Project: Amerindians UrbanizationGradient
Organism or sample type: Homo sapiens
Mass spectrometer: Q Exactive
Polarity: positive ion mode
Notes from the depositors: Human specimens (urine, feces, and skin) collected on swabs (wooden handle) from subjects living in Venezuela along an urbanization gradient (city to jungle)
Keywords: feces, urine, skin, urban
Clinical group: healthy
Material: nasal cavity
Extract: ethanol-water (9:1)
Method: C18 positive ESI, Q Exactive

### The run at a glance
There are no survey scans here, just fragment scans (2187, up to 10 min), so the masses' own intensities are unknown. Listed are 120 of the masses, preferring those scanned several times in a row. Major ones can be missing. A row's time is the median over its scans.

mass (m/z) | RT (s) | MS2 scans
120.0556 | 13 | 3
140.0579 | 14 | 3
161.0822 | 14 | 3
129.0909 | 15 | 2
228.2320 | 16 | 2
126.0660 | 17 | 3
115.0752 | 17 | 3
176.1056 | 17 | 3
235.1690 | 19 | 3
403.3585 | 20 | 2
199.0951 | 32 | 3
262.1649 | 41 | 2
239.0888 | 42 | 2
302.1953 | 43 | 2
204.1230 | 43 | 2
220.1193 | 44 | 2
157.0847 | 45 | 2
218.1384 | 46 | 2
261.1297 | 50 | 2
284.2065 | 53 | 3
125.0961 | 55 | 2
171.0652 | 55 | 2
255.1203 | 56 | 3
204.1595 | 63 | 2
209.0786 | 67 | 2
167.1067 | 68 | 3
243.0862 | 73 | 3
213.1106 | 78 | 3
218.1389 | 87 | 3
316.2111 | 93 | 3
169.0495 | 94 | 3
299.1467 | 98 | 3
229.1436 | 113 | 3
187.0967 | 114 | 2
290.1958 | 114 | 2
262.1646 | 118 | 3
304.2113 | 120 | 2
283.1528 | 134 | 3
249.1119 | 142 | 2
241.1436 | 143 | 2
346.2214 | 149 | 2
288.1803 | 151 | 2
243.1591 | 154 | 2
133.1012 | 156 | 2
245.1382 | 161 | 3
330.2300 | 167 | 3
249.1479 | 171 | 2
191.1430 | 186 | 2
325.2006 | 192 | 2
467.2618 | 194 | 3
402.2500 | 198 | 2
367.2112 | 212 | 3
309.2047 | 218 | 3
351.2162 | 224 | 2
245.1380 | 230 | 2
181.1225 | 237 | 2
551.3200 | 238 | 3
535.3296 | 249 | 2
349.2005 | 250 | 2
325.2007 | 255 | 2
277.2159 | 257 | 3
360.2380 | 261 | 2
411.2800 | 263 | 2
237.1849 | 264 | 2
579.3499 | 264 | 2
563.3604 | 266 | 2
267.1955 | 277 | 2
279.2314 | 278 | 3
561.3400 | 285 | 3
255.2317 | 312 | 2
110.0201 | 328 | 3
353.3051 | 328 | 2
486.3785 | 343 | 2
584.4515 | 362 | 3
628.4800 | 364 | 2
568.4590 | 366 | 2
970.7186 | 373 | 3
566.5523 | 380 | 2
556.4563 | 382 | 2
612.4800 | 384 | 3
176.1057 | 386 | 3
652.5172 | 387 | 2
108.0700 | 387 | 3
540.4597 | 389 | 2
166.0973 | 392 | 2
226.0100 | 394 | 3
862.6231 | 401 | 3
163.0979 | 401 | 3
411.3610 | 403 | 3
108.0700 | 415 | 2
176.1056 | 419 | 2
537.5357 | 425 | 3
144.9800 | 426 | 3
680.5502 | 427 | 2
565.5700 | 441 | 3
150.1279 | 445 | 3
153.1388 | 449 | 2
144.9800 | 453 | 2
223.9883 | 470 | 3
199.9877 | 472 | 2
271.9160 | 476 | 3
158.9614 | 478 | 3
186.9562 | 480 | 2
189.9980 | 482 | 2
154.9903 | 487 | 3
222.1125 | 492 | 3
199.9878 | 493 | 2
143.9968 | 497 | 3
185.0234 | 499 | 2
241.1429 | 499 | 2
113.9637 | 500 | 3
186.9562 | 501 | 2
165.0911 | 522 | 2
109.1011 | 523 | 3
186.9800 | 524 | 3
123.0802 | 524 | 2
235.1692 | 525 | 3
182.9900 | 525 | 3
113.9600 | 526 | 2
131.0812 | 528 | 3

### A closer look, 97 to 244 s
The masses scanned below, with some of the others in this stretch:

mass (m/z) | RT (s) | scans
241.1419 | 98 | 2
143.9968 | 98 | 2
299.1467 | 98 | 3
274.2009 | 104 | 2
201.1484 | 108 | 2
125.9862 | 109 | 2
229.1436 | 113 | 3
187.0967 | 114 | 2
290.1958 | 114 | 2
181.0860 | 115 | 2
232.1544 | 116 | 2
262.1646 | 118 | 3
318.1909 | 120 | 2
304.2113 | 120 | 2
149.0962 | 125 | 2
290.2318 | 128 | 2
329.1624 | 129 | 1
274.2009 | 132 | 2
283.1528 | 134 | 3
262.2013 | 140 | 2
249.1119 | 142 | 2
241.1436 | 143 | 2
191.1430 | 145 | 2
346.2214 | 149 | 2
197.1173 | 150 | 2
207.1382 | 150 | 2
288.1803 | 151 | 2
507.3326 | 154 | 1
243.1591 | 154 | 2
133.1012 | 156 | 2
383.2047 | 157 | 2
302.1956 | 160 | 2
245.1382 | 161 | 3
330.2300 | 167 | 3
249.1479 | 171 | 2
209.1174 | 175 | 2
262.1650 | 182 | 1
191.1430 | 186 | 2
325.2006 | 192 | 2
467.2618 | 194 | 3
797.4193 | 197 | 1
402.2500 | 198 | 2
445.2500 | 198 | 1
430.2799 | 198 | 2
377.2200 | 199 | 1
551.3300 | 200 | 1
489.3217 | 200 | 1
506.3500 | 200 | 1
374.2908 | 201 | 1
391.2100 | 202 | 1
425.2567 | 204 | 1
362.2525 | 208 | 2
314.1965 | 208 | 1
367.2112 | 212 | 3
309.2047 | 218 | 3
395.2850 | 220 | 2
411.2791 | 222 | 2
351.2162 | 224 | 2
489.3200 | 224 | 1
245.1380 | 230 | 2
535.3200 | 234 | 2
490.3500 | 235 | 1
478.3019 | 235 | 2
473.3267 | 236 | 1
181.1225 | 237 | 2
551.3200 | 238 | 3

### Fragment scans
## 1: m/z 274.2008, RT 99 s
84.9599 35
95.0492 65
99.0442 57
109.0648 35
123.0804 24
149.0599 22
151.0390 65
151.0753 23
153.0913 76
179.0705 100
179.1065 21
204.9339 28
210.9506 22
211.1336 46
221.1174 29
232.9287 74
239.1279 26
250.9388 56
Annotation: Ion formula C14H28NO4+; adduct and structure open. This scan alone may not settle the call. Much of the strong signal is not assigned to this ion.

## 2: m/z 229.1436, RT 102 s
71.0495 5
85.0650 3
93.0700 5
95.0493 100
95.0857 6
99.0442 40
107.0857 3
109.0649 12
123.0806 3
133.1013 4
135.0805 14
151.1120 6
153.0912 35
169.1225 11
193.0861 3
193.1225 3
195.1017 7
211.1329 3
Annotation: Ion C12H21O4+, likely [M+H]+ of C12H20O4; structure open.
Peaks: 195.1017 = C11H15O3+ | 169.1225 = C10H17O2+ loss of C2H4O2 | 153.0912 = C9H13O2+ loss of C3H8O2 | 151.1120 = C10H15O+ loss of C2H6O3 | 109.0649 = C7H9O+ loss of C5H12O3 | 99.0442 = C5H7O2+ loss of C7H14O2 | 95.0857 = C7H11+ loss of C5H10O4 | 95.0493 = C6H7O+ loss of C6H14O3 | 93.0700 = C7H9+ loss of C5H12O4 | 71.0495 = C4H7O+ loss of C8H14O3

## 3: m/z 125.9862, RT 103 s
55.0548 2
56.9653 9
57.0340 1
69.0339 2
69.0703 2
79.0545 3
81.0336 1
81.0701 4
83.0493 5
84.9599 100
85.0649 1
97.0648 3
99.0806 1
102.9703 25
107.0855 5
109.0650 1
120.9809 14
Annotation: Reads as calcium adduct ion (CaC3H4NO2+).

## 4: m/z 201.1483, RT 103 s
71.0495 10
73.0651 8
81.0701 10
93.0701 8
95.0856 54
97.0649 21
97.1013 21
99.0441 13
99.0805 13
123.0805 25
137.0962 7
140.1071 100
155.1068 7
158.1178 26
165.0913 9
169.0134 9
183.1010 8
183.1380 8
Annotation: Ion C11H21O3+, likely [M+H]+ of C11H20O3; structure open.
Peaks: 183.1380 = C11H19O2+ loss of H2O | 155.1068 = C9H15O2+ loss of C2H6O | 137.0962 = C9H13O+ | 99.0805 = C6H11O+ loss of C5H10O2 | 99.0441 = C5H7O2+ loss of C6H14O | 97.1013 = C7H13+ loss of C4H8O3 | 97.0649 = C6H9O+ loss of C5H12O2 | 95.0856 = C7H11+ loss of C4H10O3 | 93.0701 = C7H9+ | 81.0701 = C6H9+ loss of C5H12O3 | 73.0651 = C4H9O+ loss of C7H12O2 | 71.0495 = C4H7O+ loss of C7H14O2

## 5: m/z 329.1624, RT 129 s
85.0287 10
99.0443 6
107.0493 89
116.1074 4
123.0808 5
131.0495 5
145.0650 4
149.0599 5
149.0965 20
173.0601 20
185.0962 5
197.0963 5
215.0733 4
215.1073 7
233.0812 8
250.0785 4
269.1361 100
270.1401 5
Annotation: Fragments with one fitting formula: 85.0287 C4H5O2+. Formula: undetermined. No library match.

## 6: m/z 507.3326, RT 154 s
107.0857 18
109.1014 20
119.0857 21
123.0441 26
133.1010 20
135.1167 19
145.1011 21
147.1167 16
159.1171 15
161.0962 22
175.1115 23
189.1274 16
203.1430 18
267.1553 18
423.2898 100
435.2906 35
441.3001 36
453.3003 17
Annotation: Ion C29H47O7+, likely [M+H]+ of C29H46O7; structure open.
Peaks: 453.3003 = C29H41O4+ loss of 3 H2O | 441.3001 = C28H41O4+ | 435.2906 = C29H39O3+ | 423.2898 = C28H39O3+ | 203.1430 = C14H19O+ | 189.1274 = C13H17O+ | 175.1115 = C12H15O+ | 161.0962 = C11H13O+ | 159.1171 = C12H15+ | 147.1167 = C11H15+ | 145.1011 = C11H13+ | 135.1167 = C10H15+ | 123.0441 = C7H7O2+ | 119.0857 = C9H11+ | 109.1014 = C8H13+ | 107.0857 = C8H11+

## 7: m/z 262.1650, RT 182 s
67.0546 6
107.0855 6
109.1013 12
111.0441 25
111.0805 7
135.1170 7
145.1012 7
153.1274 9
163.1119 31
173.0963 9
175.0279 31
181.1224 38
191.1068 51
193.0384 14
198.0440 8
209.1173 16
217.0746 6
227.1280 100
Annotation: Formula C12H20O5, ion [M+NH4]+. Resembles 4-Oxododecanedioic acid (O=C(O)CCCCCCCC(=O)CCC(=O)O) but not peak for peak; possibly an isomer. Shorthand FA 12:2;O3. (Organic acids and derivatives / Keto acids and derivatives).
Peaks: 227.1280 = C12H19O4+ loss of H2O + NH3 | 209.1173 = C12H17O3+ loss of 2 H2O + NH3 | 191.1068 = C12H15O2+ | 181.1224 = C11H17O2+ | 173.0963 = C12H13O+ | 163.1119 = C11H15O+ | 153.1274 = C10H17O+ loss of C2H7NO4 | 145.1012 = C11H13+ | 135.1170 = C10H15+ | 111.0805 = C7H11O+ loss of C5H13NO4 | 111.0441 = C6H7O2+ | 109.1013 = C8H13+ loss of C4H11NO5 | 107.0855 = C8H11+

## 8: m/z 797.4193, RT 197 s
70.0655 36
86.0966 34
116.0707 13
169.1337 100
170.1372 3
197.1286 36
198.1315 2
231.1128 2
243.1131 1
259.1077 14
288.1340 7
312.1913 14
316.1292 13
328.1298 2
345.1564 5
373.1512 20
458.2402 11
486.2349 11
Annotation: Ion C39H57N8O10+, likely [M+H]+ of C39H56N8O10; structure open. Class: Polypeptides.
Peaks: 312.1913 = C15H26N3O4+ | 288.1340 = C15H18N3O3+ | 259.1077 = C14H15N2O3+ | 197.1286 = C10H17N2O2+ | 169.1337 = C9H17N2O+ | 116.0707 = C5H10NO2+ | 86.0966 = C5H12N+ | 70.0655 = C4H8N+

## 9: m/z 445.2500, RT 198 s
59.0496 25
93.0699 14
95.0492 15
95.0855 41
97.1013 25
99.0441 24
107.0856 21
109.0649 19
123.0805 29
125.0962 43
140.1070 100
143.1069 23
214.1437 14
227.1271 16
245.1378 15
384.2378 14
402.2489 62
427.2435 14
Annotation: Fragments with one fitting formula: 107.0856 C8H11+, 97.1013 C7H13+, 95.0855 C7H11+, 93.0699 C7H9+, 59.0496 C3H7O+. Formula: undetermined. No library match.

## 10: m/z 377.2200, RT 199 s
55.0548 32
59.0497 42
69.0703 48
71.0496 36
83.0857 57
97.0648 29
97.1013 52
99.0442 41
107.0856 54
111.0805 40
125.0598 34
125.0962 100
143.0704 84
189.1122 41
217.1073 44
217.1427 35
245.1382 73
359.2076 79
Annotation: Fragments with one fitting formula: 107.0856 C8H11+, 97.1013 C7H13+, 83.0857 C6H11+, 71.0496 C4H7O+, 69.0703 C5H9+, 59.0497 C3H7O+, 55.0548 C4H7+. Candidate ion formulas, none certain: C17H34N2O5P+ 0.42; C19H29N4O4+ 0.11. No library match.

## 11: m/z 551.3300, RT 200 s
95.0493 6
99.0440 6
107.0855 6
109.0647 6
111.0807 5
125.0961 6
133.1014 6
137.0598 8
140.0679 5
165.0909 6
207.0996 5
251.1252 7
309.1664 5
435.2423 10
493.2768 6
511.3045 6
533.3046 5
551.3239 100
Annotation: Fragments with one fitting formula: 107.0855 C8H11+. Formula: undetermined. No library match.

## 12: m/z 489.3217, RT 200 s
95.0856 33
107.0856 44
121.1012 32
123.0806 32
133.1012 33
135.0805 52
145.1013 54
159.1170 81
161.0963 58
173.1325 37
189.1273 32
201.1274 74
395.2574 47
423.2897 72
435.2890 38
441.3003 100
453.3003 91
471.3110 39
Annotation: Ion formula C29H45O6+; adduct and structure open.
Peaks: 471.3110 = C29H43O5+ loss of H2O | 453.3003 = C29H41O4+ loss of 2 H2O | 441.3003 = C28H41O4+ loss of CH4O2 | 435.2890 = C29H39O3+ loss of 3 H2O | 423.2897 = C28H39O3+ | 395.2574 = C26H35O3+ | 201.1274 = C14H17O+ | 189.1273 = C13H17O+ | 173.1325 = C13H17+ | 161.0963 = C11H13O+ | 159.1170 = C12H15+ | 145.1013 = C11H13+ | 107.0856 = C8H11+ | 95.0856 = C7H11+

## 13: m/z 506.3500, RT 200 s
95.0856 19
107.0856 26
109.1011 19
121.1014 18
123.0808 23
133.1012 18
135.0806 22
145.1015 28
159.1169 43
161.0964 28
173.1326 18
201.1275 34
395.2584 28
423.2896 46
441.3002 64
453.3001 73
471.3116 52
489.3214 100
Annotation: Ion C29H48NO6+, likely [M+NH4]+ of C29H44O6; structure open.
Peaks: 489.3214 = C29H45O6+ loss of NH3 | 471.3116 = C29H43O5+ loss of H2O + NH3 | 453.3001 = C29H41O4+ loss of 2 H2O + NH3 | 441.3002 = C28H41O4+ | 423.2896 = C28H39O3+ | 395.2584 = C26H35O3+ | 201.1275 = C14H17O+ | 173.1326 = C13H17+ | 161.0964 = C11H13O+ | 159.1169 = C12H15+ | 145.1015 = C11H13+ | 109.1011 = C8H13+ | 107.0856 = C8H11+ | 95.0856 = C7H11+

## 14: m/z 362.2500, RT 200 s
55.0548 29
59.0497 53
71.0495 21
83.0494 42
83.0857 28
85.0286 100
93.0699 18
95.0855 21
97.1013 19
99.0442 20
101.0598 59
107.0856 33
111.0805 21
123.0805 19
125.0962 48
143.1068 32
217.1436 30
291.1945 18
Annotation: Fragments with one fitting formula: 107.0856 C8H11+, 97.1013 C7H13+, 95.0855 C7H11+, 93.0699 C7H9+, 85.0286 C4H5O2+, 83.0857 C6H11+, 71.0495 C4H7O+, 59.0497 C3H7O+, 55.0548 C4H7+. Formula: undetermined. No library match.

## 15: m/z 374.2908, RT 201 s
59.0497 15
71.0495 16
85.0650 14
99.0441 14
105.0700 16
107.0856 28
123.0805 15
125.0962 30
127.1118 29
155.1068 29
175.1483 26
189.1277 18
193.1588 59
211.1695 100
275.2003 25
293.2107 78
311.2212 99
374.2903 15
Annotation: Best ion formula, uncertain: C20H40NO5+. This scan alone may not settle the call.
Peaks: 374.2903 = C20H40NO5+ (precursor) | 311.2212 = C18H31O4+ | 293.2107 = C18H29O3+ | 275.2003 = C18H27O2+ | 211.1695 = C13H23O2+ loss of C7H17NO3 | 193.1588 = C13H21O+ | 189.1277 = C13H17O+ | 175.1483 = C13H19+ | 155.1068 = C9H15O2+ | 127.1118 = C8H15O+ | 107.0856 = C8H11+ | 105.0700 = C8H9+ | 99.0441 = C5H7O2+ | 85.0650 = C5H9O+ | 71.0495 = C4H7O+ | 59.0497 = C3H7O+

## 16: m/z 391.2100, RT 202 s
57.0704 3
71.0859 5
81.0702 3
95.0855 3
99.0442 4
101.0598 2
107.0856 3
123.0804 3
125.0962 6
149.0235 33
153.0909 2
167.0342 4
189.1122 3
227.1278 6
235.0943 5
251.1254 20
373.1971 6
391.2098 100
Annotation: Ion C20H32NaO6+, likely [M+Na]+ of C20H32O6; structure open.
Peaks: 391.2098 = C20H32NaO6+ (precursor) | 373.1971 = C20H30NaO5+ loss of H2O | 251.1254 = C12H20NaO4+ loss of C8H12O2 | 235.0943 = C11H16NaO4+ loss of C9H16O2 | 227.1278 = C12H19O4+ loss of C8H13NaO2 | 189.1122 = C9H17O4+ | 167.0342 = C8H7O4+ | 153.0909 = C9H13O2+ | 149.0235 = C8H5O3+ | 107.0856 = C8H11+ | 101.0598 = C5H9O2+ | 99.0442 = C5H7O2+ | 95.0855 = C7H11+ | 81.0702 = C6H9+ | 71.0859 = C5H11+ | 57.0704 = C4H9+

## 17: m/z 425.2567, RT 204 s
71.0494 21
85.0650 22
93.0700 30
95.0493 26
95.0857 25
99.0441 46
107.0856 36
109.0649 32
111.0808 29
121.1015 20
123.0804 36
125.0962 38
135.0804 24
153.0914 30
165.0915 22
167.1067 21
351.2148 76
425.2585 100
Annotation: Fragments with one fitting formula: 111.0808 C7H11O+, 107.0856 C8H11+, 95.0857 C7H11+, 93.0700 C7H9+, 71.0494 C4H7O+. Formula: undetermined. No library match.

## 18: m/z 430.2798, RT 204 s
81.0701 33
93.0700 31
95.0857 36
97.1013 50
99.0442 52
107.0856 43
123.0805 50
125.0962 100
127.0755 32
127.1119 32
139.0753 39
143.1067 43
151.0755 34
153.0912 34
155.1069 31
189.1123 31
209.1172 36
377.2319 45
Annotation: Ion C22H40NO7+, likely [M+NH4]+ of C22H36O7; structure open.
Peaks: 377.2319 = C22H33O5+ loss of 2 H2O + NH3 | 209.1172 = C12H17O3+ | 189.1123 = C9H17O4+ | 155.1069 = C9H15O2+ | 153.0912 = C9H13O2+ | 151.0755 = C9H11O2+ | 143.1067 = C8H15O2+ | 139.0753 = C8H11O2+ | 127.1119 = C8H15O+ | 127.0755 = C7H11O2+ | 107.0856 = C8H11+ | 99.0442 = C5H7O2+ | 97.1013 = C7H13+ | 95.0857 = C7H11+ | 93.0700 = C7H9+ | 81.0701 = C6H9+

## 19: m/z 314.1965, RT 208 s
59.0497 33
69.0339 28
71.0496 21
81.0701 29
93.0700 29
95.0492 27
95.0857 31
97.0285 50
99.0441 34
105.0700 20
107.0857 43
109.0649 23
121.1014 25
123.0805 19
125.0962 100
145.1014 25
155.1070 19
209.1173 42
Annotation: Ion formula C16H28NO5+; adduct and structure open.
Peaks: 209.1173 = C12H17O3+ loss of C4H11NO2 | 155.1070 = C9H15O2+ loss of C7H13NO3 | 145.1014 = C11H13+ | 109.0649 = C7H9O+ | 107.0857 = C8H11+ | 105.0700 = C8H9+ | 99.0441 = C5H7O2+ | 97.0285 = C5H5O2+ | 95.0857 = C7H11+ | 95.0492 = C6H7O+ | 93.0700 = C7H9+ | 81.0701 = C6H9+ | 71.0496 = C4H7O+ | 69.0339 = C4H5O+ | 59.0497 = C3H7O+

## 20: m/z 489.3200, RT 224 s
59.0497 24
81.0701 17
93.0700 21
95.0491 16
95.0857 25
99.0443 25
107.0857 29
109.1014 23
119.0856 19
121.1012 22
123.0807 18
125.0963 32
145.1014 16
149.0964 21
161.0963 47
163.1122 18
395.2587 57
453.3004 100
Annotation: Ion formula C29H45O6+; adduct and structure open.
Peaks: 453.3004 = C29H41O4+ loss of 2 H2O | 395.2587 = C26H35O3+ | 163.1122 = C11H15O+ | 161.0963 = C11H13O+ | 145.1014 = C11H13+ | 119.0856 = C9H11+ | 109.1014 = C8H13+ | 107.0857 = C8H11+ | 99.0443 = C5H7O2+ | 95.0857 = C7H11+ | 95.0491 = C6H7O+ | 93.0700 = C7H9+ | 81.0701 = C6H9+ | 59.0497 = C3H7O+

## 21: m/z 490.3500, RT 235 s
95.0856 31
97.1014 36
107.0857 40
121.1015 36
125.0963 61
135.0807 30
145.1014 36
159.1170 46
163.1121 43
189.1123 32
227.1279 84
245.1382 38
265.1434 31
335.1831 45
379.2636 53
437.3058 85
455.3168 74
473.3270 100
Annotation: Candidate ion formulas, none certain: C29H48NO5+ 0.59; C27H49NNaO5+ 0.10. The first would be C29H44O5 as [M+NH4]+. If C29H48NO5+: assigned ions: 473.3270 C29H45O5+, 455.3168 C29H43O4+, 437.3058 C29H41O3+, 379.2636 C26H35O2+, 265.1434 C15H21O4+, 245.1382 C12H21O5+, 227.1279 C12H19O4+, 189.1123 C9H17O4+, 163.1121 C11H15O+, 159.1170 C12H15+, 145.1014 C11H13+, 107.0857 C8H11+, 97.1014 C7H13+, 95.0856 C7H11+. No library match.

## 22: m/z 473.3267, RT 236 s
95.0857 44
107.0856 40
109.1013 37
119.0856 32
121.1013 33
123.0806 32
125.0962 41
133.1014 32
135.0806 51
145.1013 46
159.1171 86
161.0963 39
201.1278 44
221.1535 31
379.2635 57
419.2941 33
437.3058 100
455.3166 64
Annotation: Ion formula C29H45O5+; adduct and structure open.
Peaks: 455.3166 = C29H43O4+ loss of H2O | 437.3058 = C29H41O3+ loss of 2 H2O | 419.2941 = C29H39O2+ loss of 3 H2O | 379.2635 = C26H35O2+ | 221.1535 = C14H21O2+ | 201.1278 = C14H17O+ | 161.0963 = C11H13O+ | 159.1171 = C12H15+ | 145.1013 = C11H13+ | 119.0856 = C9H11+ | 109.1013 = C8H13+ | 107.0856 = C8H11+ | 95.0857 = C7H11+

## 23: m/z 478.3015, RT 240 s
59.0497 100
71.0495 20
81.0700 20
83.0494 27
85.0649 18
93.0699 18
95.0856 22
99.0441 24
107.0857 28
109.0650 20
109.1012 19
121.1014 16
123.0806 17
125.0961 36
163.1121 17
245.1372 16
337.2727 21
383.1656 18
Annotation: Ion C23H44NO9+, likely [M+NH4]+ of C23H40O9; structure open.
Peaks: 337.2727 = C21H37O3+ loss of C2H7NO6 | 245.1372 = C12H21O5+ | 163.1121 = C11H15O+ | 109.1012 = C8H13+ | 109.0650 = C7H9O+ | 107.0857 = C8H11+ | 99.0441 = C5H7O2+ | 95.0856 = C7H11+ | 93.0699 = C7H9+ | 85.0649 = C5H9O+ | 83.0494 = C5H7O+ | 81.0700 = C6H9+ | 71.0495 = C4H7O+ | 59.0497 = C3H7O+

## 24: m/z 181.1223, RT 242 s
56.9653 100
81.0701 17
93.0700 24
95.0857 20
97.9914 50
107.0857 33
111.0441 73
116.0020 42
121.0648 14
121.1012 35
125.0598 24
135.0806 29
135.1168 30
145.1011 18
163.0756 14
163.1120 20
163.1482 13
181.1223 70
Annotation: Ion formula C11H17O2+; adduct and structure open. This scan alone may not settle the call.
Peaks: 181.1223 = C11H17O2+ (precursor) | 163.1120 = C11H15O+ loss of H2O | 145.1011 = C11H13+ loss of 2 H2O | 135.1168 = C10H15+ loss of CH2O2 | 125.0598 = C7H9O2+ loss of C4H8 | 121.0648 = C8H9O+ loss of C3H8O | 111.0441 = C6H7O2+ loss of C5H10 | 107.0857 = C8H11+ loss of C3H6O2 | 95.0857 = C7H11+ loss of C4H6O2 | 93.0700 = C7H9+ loss of C4H8O2 | 81.0701 = C6H9+ loss of C5H8O2

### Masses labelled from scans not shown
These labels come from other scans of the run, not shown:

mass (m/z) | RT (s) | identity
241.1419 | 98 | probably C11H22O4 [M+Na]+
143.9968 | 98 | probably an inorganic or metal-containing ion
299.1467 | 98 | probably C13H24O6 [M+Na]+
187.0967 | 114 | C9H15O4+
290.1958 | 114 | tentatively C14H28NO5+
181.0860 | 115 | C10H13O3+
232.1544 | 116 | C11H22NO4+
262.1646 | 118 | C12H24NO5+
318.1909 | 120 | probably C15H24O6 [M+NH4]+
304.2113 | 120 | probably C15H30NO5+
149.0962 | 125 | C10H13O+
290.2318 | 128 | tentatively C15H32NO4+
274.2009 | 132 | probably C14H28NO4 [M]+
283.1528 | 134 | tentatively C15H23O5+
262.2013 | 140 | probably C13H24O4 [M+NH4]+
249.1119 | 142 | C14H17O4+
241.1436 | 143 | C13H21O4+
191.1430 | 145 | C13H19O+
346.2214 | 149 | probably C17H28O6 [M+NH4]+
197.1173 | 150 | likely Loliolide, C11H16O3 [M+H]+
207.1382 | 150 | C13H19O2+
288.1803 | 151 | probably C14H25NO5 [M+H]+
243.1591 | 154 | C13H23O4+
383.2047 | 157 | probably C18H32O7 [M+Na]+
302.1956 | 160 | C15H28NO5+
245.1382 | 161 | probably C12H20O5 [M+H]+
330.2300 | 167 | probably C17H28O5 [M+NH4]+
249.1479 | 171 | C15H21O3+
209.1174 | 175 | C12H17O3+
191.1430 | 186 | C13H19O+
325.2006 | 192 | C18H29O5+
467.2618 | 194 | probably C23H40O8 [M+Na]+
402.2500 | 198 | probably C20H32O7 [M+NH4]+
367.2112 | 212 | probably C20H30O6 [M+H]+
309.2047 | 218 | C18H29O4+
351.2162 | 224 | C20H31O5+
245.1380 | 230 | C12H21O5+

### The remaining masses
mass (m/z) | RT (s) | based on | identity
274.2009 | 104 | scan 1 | probably C14H28NO4+ (the spectrum may be mixed)
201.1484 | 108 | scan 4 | probably C11H20O3 [M+H]+
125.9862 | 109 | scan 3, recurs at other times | probably a calcium adduct ion (perhaps background, or a peak's tail)
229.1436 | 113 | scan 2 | probably C12H20O4 [M+H]+
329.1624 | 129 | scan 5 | unassigned
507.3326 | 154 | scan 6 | probably C29H46O7 [M+H]+
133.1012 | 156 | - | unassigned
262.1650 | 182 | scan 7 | tentatively 4-Oxododecanedioic acid or an isomer, C12H20O5 [M+NH4]+
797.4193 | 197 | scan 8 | probably C39H56N8O10 [M+H]+
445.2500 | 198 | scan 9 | unassigned
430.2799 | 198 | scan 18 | probably C22H36O7 [M+NH4]+
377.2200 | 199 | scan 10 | unassigned
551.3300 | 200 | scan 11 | unassigned
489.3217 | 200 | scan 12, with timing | probably [M+H]+ of the molecule that gives 506.3500 (C29H44O6)
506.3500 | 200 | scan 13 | probably C29H44O6 [M+NH4]+
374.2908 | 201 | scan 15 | tentatively C20H40NO5+
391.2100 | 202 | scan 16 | probably C20H32O6 [M+Na]+
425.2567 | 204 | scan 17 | unassigned
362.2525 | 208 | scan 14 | unassigned
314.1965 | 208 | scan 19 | C16H28NO5+
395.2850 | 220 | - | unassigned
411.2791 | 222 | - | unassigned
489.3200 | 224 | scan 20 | C29H45O6+
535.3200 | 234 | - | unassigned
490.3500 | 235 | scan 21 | unassigned
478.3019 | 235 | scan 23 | probably C23H40O9 [M+NH4]+
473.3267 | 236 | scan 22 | C29H45O5+
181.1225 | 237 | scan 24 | probably C11H17O2+
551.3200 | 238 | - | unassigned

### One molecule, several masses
- At 200 s, 2 masses probably come from one molecule, C29H44O6: 506.3500 [M+NH4]+ and 489.3217 [M+H]+.